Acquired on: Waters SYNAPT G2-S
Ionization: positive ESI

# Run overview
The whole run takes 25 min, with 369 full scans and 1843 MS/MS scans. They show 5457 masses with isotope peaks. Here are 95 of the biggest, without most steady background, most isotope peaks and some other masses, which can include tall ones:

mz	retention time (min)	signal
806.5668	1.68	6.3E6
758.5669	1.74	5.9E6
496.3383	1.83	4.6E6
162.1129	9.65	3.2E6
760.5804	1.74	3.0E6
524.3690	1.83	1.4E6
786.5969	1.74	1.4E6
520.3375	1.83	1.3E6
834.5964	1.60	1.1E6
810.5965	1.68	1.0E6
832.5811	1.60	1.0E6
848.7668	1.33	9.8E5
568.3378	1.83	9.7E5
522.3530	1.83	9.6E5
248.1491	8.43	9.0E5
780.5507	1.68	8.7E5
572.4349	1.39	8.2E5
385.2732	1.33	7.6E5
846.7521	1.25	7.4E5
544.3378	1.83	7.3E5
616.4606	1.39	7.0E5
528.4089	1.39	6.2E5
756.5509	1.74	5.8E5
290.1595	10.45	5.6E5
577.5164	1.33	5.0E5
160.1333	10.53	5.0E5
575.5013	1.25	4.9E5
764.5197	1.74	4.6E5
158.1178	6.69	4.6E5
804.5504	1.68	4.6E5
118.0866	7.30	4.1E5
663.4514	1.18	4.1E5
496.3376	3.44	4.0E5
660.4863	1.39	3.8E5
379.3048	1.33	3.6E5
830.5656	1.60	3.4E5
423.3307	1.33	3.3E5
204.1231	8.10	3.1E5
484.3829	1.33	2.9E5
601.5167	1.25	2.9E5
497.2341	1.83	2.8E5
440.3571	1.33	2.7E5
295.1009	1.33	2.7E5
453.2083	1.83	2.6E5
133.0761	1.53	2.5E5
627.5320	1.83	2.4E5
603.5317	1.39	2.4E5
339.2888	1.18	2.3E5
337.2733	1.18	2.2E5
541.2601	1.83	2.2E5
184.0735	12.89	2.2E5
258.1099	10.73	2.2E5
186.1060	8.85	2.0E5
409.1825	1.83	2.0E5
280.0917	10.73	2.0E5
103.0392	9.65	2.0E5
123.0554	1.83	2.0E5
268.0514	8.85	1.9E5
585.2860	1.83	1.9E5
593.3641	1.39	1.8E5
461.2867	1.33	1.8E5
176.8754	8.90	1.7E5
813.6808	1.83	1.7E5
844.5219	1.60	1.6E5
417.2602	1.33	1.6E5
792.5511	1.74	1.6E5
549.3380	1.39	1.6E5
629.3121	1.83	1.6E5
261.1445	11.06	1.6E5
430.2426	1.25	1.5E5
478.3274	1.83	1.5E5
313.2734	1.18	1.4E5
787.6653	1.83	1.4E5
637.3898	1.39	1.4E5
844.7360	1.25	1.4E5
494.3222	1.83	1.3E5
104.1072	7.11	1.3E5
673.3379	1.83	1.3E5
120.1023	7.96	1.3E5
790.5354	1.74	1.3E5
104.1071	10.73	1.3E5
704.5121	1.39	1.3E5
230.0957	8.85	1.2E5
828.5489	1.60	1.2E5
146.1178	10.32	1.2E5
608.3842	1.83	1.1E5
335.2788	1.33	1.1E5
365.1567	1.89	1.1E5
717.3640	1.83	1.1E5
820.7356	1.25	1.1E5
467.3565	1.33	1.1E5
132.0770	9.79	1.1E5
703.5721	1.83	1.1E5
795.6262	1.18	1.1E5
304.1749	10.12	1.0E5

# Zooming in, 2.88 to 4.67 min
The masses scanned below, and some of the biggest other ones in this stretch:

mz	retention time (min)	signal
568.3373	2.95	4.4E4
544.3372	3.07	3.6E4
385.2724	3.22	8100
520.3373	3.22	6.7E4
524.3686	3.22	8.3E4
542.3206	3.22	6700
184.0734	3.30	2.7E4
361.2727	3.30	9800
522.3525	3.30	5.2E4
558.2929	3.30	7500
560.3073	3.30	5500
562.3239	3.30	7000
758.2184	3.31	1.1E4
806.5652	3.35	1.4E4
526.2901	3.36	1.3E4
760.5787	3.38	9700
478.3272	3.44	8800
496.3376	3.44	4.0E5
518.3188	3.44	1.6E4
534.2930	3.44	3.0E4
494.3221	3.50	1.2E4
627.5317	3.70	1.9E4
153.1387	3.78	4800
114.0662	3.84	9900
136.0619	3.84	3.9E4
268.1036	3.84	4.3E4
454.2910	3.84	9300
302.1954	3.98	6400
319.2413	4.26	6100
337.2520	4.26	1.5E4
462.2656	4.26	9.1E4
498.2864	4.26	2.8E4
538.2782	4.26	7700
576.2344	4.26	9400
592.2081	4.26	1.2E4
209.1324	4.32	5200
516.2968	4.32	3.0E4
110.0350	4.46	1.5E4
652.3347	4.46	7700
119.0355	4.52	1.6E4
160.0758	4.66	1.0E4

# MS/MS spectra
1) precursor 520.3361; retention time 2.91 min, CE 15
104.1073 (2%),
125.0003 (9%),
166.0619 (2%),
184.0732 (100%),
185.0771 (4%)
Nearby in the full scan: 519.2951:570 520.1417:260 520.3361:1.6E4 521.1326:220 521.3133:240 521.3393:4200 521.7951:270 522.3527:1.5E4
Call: [M+H]+ of LPC 18:2, C26H50NO7P (rule-based lipid annotation).
Annotated peaks:
- 125.0003: C2H6O4P+
- 184.0732: C5H15NO4P+

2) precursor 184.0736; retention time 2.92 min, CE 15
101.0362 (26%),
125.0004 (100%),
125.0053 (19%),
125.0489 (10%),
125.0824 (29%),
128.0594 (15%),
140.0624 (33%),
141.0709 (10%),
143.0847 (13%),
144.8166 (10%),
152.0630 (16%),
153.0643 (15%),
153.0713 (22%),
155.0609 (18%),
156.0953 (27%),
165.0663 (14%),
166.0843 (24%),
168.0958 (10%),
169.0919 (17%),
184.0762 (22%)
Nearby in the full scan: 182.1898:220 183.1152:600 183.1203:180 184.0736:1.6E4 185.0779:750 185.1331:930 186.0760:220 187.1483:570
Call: Elutes with scan 1, which has this ion among its fragments, so it may be a piece broken off in the ion source. From this scan alone: Losses from the precursor: C3H9N to 125.0004. Small ions: 155.0609 C10H7N2+.

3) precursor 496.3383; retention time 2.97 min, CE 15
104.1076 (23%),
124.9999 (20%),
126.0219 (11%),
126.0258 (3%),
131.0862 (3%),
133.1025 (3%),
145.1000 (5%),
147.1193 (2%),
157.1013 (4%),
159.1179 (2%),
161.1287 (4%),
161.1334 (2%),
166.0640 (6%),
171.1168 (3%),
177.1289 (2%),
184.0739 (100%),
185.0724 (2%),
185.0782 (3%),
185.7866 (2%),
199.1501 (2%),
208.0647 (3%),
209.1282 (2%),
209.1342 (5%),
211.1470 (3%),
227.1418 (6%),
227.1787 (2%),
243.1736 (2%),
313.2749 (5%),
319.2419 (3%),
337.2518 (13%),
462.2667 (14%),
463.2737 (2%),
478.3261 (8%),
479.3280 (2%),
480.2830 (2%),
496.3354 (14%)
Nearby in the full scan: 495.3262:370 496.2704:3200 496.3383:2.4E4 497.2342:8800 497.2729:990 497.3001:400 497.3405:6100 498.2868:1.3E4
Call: Level 3: LPC 16:0 | C24H50NO7P | [M+H]+. The spectrum gives chain length, not branching or attachment site.
Annotated peaks:
- 104.1076: C5H14NO+
- 124.9999: C2H6O4P+
- 157.1013: C12H13+
- 166.0640: C5H13NO3P+
- 184.0739: C5H15NO4P+
- 227.1418: C9H24O4P+
- 313.2749: C19H37O3+ (C5H14NO4P lost)
- 337.2518: C17H38O4P+ (C7H13NO3 lost)
- 496.3354: precursor

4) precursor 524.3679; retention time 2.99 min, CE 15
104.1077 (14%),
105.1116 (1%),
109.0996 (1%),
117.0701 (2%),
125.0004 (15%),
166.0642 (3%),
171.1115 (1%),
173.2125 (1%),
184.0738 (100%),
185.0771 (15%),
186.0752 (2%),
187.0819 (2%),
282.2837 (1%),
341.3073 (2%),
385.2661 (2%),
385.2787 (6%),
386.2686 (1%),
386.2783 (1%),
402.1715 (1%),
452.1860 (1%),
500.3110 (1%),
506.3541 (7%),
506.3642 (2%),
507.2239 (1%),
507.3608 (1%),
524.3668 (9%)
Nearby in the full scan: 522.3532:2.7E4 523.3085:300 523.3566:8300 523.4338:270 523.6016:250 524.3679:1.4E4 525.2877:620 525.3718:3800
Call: lysophosphatidylcholine; LPC 18:0; C26H54NO7P; [M+H]+.
Annotated peaks:
- 104.1077: C5H14NO+
- 125.0004: C2H6O4P+
- 184.0738: C5H15NO4P+
- 524.3668: precursor

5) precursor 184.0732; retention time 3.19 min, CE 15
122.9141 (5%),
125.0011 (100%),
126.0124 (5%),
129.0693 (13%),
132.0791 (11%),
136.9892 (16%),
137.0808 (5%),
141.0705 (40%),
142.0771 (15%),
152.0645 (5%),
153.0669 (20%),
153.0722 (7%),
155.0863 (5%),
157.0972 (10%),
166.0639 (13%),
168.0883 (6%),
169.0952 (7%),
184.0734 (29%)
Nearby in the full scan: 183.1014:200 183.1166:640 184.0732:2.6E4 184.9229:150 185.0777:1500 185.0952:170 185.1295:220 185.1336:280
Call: This mass peaks at the same time as that of scan 1, whose fragments include this mass, so it may be a piece broken off in the ion source. Going by this scan only: Best ion formula, uncertain: C5H15NO4P+. A better scan would help confirm this.

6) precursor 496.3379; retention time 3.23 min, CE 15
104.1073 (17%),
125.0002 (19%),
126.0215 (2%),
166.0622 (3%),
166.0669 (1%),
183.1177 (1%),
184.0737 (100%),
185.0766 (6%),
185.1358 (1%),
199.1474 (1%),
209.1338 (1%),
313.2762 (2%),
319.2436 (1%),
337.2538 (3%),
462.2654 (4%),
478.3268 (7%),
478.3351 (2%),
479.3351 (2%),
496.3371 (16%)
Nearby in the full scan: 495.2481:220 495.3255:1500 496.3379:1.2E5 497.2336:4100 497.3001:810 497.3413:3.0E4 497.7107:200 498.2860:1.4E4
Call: lysophosphatidylcholine; LPC 16:0; C24H50NO7P; [M+H]+.
Annotated peaks:
- 104.1073: C5H14NO+
- 125.0002: C2H6O4P+
- 184.0737: C5H15NO4P+
- 496.3371: precursor

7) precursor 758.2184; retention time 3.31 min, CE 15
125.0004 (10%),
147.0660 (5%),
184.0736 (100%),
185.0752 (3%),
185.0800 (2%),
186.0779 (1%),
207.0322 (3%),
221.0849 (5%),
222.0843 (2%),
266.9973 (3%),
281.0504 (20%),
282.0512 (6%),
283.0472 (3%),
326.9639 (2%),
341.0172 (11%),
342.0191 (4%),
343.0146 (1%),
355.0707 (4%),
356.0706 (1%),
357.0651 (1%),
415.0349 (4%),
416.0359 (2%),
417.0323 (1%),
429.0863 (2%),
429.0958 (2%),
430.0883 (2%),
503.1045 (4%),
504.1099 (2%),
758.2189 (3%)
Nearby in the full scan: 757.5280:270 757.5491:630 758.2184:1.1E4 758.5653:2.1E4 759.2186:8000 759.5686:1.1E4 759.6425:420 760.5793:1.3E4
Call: Likely siloxane background ion. A better scan would help confirm this. (p = 0.93) The spectrum may be mixed.

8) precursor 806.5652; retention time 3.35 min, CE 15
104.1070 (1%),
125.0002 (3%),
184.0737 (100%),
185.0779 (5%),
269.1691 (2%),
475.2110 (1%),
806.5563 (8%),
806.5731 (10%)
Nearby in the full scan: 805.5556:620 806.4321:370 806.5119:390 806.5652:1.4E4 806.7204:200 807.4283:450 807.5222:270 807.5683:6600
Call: PC 38:6, C46H80NO8P, [M+H]+; phosphatidylcholine by its class-specific fragments.
Annotated peaks:
- 184.0737: C5H15NO4P+
- 806.5731: precursor

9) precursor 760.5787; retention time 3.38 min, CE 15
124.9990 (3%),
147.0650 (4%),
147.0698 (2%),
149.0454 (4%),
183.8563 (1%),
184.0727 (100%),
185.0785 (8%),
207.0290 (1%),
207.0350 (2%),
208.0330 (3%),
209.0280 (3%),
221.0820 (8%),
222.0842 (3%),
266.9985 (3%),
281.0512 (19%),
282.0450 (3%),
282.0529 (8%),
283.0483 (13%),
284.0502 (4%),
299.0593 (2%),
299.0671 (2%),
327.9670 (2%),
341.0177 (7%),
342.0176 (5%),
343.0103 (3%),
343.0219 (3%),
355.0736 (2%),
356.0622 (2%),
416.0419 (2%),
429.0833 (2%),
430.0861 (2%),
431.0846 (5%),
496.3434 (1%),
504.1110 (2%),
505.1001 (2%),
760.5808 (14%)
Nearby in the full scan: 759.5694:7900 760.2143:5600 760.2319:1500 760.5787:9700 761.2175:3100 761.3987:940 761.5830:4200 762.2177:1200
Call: A weak lead: PC 34:1, C42H82NO8P, [M+H]+. A better scan would help confirm this. (p = 0.70) The spectrum may be mixed.
Annotated peaks:
- 184.0727: C5H15NO4P+
- 221.0820: C12H13O4+
- 760.5808: precursor

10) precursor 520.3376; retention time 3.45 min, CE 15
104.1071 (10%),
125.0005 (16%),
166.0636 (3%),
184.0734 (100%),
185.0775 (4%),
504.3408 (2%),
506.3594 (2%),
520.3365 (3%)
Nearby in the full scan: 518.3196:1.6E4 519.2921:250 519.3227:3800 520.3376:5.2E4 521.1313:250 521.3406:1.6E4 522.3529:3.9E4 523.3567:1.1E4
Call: [M+H]+ of LPC 18:2, C26H50NO7P (rule-based lipid annotation).
Annotated peaks:
- 104.1071: C5H14NO+
- 125.0005: C2H6O4P+
- 184.0734: C5H15NO4P+
- 520.3365: precursor

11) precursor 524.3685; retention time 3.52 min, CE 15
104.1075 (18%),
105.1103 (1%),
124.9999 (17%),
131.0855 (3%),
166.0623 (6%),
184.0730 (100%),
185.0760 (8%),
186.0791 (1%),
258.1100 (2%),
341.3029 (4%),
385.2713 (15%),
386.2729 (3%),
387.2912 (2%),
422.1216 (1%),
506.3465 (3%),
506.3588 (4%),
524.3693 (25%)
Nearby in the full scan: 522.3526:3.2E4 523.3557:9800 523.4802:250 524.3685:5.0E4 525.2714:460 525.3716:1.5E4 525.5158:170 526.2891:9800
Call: Lipid: LPC 18:0 (C26H54NO7P, [M+H]+).
Annotated peaks:
- 104.1075: C5H14NO+
- 124.9999: C2H6O4P+
- 166.0623: C5H13NO3P+
- 184.0730: C5H15NO4P+
- 385.2713: C18H42O6P+ (C8H13NO lost)
- 524.3693: precursor

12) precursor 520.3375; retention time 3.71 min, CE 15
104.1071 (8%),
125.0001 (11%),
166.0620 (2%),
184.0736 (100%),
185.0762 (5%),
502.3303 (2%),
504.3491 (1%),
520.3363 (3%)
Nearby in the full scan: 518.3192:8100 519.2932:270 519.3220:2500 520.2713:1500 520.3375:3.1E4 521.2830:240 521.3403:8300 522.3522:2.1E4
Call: lysophosphatidylcholine; LPC 18:2; C26H50NO7P; [M+H]+.
Annotated peaks:
- 104.1071: C5H14NO+
- 125.0001: C2H6O4P+
- 184.0736: C5H15NO4P+
- 520.3363: precursor

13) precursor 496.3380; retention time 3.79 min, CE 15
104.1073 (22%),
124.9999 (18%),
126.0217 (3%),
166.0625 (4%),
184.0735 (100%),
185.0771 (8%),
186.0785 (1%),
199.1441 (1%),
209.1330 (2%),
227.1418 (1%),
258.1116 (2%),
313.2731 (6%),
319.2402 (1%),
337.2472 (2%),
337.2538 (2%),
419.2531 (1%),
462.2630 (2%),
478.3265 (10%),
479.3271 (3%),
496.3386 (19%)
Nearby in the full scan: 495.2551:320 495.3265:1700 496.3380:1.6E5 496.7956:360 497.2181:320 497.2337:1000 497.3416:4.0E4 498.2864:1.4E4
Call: Level 3: LPC 16:0 | C24H50NO7P | [M+H]+.
Annotated peaks:
- 104.1073: C5H14NO+
- 124.9999: C2H6O4P+
- 166.0625: C5H13NO3P+
- 184.0735: C5H15NO4P+
- 313.2731: C19H37O3+ (C5H14NO4P lost)
- 496.3386: precursor

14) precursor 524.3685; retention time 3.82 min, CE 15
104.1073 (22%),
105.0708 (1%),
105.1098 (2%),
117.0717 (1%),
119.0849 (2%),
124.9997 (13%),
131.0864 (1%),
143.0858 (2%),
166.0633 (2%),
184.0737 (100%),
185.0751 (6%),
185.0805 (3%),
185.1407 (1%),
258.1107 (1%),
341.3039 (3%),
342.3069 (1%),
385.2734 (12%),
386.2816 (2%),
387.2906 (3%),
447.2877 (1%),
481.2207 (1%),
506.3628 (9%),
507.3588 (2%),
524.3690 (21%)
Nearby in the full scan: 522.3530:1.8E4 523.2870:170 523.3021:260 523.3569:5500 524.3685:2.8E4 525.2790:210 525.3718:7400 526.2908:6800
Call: Fragments are those of a lysophosphatidylcholine. Mass fits LPC 18:0, C26H54NO7P, as [M+H]+. The spectrum gives chain length, not branching or attachment site.
Annotated peaks:
- 104.1073: C5H14NO+
- 124.9997: C2H6O4P+
- 184.0737: C5H15NO4P+
- 385.2734: C18H42O6P+ (C8H13NO lost)
- 506.3628: C26H53NO6P+ (H2O lost)
- 524.3690: precursor

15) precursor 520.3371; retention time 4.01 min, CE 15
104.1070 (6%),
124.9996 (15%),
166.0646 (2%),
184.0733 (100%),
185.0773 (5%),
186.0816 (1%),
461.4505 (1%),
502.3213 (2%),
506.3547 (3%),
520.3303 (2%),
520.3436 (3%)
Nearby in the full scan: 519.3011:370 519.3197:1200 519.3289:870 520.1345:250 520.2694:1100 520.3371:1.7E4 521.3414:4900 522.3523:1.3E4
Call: Level 3: LPC 18:2 | C26H50NO7P | [M+H]+.
Annotated peaks:
- 104.1070: C5H14NO+
- 124.9996: C2H6O4P+
- 184.0733: C5H15NO4P+
- 520.3436: precursor

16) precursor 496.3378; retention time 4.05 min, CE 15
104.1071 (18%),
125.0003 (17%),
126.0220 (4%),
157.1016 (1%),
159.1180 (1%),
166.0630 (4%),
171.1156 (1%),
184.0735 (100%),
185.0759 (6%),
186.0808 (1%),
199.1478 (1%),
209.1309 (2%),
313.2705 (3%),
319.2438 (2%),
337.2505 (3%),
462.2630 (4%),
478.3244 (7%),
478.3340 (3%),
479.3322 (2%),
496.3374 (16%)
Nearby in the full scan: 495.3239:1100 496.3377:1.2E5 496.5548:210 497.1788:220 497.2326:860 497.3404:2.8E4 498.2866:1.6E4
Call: lysophosphatidylcholine; LPC 16:0; C24H50NO7P; [M+H]+.
Annotated peaks:
- 104.1071: C5H14NO+
- 125.0003: C2H6O4P+
- 184.0735: C5H15NO4P+
- 496.3374: precursor

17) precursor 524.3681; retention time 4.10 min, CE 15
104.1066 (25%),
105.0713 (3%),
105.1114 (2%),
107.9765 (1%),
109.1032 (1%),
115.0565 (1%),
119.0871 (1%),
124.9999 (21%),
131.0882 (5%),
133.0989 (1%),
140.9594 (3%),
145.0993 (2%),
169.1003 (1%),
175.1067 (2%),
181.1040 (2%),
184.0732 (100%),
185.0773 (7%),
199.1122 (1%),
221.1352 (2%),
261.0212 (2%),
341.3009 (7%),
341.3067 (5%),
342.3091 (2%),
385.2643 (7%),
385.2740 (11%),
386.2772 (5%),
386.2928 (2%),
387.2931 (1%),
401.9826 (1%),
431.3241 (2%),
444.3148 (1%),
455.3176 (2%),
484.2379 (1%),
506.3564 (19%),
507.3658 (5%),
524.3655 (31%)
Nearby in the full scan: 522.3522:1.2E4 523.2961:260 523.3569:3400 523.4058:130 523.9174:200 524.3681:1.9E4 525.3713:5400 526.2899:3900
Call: Fragments are those of a lysophosphatidylcholine. Mass fits LPC 18:0, C26H54NO7P, as [M+H]+.
Annotated peaks:
- 104.1066: C5H14NO+
- 124.9999: C2H6O4P+
- 184.0732: C5H15NO4P+
- 341.3067: C21H41O3+ (C5H14NO4P lost)

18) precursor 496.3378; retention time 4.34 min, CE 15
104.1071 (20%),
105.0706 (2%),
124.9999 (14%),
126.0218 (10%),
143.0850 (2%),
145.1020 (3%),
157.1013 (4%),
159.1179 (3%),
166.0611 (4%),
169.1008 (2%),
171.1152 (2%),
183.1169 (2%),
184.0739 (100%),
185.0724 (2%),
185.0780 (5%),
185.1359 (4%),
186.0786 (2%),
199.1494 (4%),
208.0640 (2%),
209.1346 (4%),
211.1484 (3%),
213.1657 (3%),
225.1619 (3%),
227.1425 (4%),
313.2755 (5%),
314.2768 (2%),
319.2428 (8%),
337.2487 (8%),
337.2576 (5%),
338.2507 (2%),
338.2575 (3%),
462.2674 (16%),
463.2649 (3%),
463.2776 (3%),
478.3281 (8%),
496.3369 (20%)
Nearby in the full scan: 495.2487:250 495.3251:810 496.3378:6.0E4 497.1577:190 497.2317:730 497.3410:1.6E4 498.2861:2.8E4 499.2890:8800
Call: LPC 16:0, C24H50NO7P, [M+H]+; lysophosphatidylcholine by its class-specific fragments. The spectrum gives chain length, not branching or attachment site.
Annotated peaks:
- 104.1071: C5H14NO+
- 124.9999: C2H6O4P+
- 157.1013: C12H13+
- 184.0739: C5H15NO4P+
- 199.1494: C15H19+
- 227.1425: C16H19O+
- 496.3369: precursor

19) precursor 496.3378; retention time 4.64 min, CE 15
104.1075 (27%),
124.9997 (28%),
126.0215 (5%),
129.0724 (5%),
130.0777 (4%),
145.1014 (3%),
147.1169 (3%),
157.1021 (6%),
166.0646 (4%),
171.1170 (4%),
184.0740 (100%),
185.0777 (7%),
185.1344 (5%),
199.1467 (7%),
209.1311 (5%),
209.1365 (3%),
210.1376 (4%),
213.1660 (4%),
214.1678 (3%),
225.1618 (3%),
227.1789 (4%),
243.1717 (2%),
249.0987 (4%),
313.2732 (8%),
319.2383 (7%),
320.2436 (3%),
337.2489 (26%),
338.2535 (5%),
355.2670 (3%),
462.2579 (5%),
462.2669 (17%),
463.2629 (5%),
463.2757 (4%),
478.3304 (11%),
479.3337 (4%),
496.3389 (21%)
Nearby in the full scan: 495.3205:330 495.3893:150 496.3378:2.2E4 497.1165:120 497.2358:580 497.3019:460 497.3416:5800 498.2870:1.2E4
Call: [M+H]+ of LPC 16:0, C24H50NO7P (rule-based lipid annotation).
Annotated peaks:
- 104.1075: C5H14NO+
- 124.9997: C2H6O4P+
- 157.1021: C12H13+
- 166.0646: C12H8N+
- 184.0740: C5H15NO4P+
- 209.1311: C9H22O3P+
- 313.2732: C19H37O3+ (C5H14NO4P lost)
- 478.3304: C24H49NO6P+ (H2O lost)
- 496.3389: precursor

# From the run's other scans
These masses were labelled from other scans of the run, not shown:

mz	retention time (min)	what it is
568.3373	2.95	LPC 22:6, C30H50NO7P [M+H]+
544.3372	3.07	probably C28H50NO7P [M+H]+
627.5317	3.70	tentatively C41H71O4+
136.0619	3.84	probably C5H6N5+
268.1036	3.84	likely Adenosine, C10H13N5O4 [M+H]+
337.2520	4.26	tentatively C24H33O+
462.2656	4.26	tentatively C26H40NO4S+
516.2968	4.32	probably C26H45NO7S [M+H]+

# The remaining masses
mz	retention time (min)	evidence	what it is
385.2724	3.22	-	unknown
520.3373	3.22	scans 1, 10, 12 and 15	LPC 18:2, C26H50NO7P [M+H]+
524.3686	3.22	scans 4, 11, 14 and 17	LPC 18:0, C26H54NO7P [M+H]+
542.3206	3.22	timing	probably [M+Na]+ of the molecule that gives 520.3373 (LPC 18:2)
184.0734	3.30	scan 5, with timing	C5H15NO4P+, probably an in-source fragment of the molecule that gives 524.3686 (LPC 18:0)
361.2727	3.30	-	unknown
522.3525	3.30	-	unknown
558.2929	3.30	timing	probably [M+K]+ of the molecule that gives 520.3373 (LPC 18:2)
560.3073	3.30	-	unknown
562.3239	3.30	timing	probably [M+K]+ of the molecule that gives 524.3686 (LPC 18:0)
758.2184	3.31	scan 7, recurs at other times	probably a siloxane background ion (perhaps background, or a peak's tail)
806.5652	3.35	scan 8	PC 38:6, C46H80NO8P [M+H]+
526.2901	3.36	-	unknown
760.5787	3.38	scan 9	tentatively PC 34:1, C42H82NO8P [M+H]+ (the spectrum may be mixed)
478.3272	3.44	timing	probably [M+H-H2O]+ of the molecule that gives 496.3376 (LPC 16:0)
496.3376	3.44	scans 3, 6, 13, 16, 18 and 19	LPC 16:0, C24H50NO7P [M+H]+
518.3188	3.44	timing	probably [M+Na]+ of the molecule that gives 496.3376 (LPC 16:0)
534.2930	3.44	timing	probably [M+K]+ of the molecule that gives 496.3376 (LPC 16:0)
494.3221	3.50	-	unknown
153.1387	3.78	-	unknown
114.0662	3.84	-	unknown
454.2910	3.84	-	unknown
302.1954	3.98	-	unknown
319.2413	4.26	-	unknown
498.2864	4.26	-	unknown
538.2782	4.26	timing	probably [M+Na]+ of the molecule that gives 516.2968 (C26H45NO7S)
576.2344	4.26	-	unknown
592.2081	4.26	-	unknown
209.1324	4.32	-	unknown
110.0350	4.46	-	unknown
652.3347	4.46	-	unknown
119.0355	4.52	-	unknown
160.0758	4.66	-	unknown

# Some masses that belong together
- At 3.22 min, 3 masses probably come from one molecule, LPC 18:0 (C26H54NO7P): 524.3686 [M+H]+, 562.3239 [M+K]+ and 184.0734 fragment.
- At 3.22 min, 3 masses probably come from one molecule, LPC 18:2 (C26H50NO7P): 520.3373 [M+H]+, 542.3206 [M+Na]+ and 558.2929 [M+K]+.
- At 3.44 min, 4 masses probably come from one molecule, LPC 16:0 (C24H50NO7P): 496.3376 [M+H]+, 518.3188 [M+Na]+, 534.2930 [M+K]+ and 478.3272 [M+H-H2O]+.
- At 4.32 min, 2 masses probably come from one molecule, C26H45NO7S: 516.2968 [M+H]+ and 538.2782 [M+Na]+.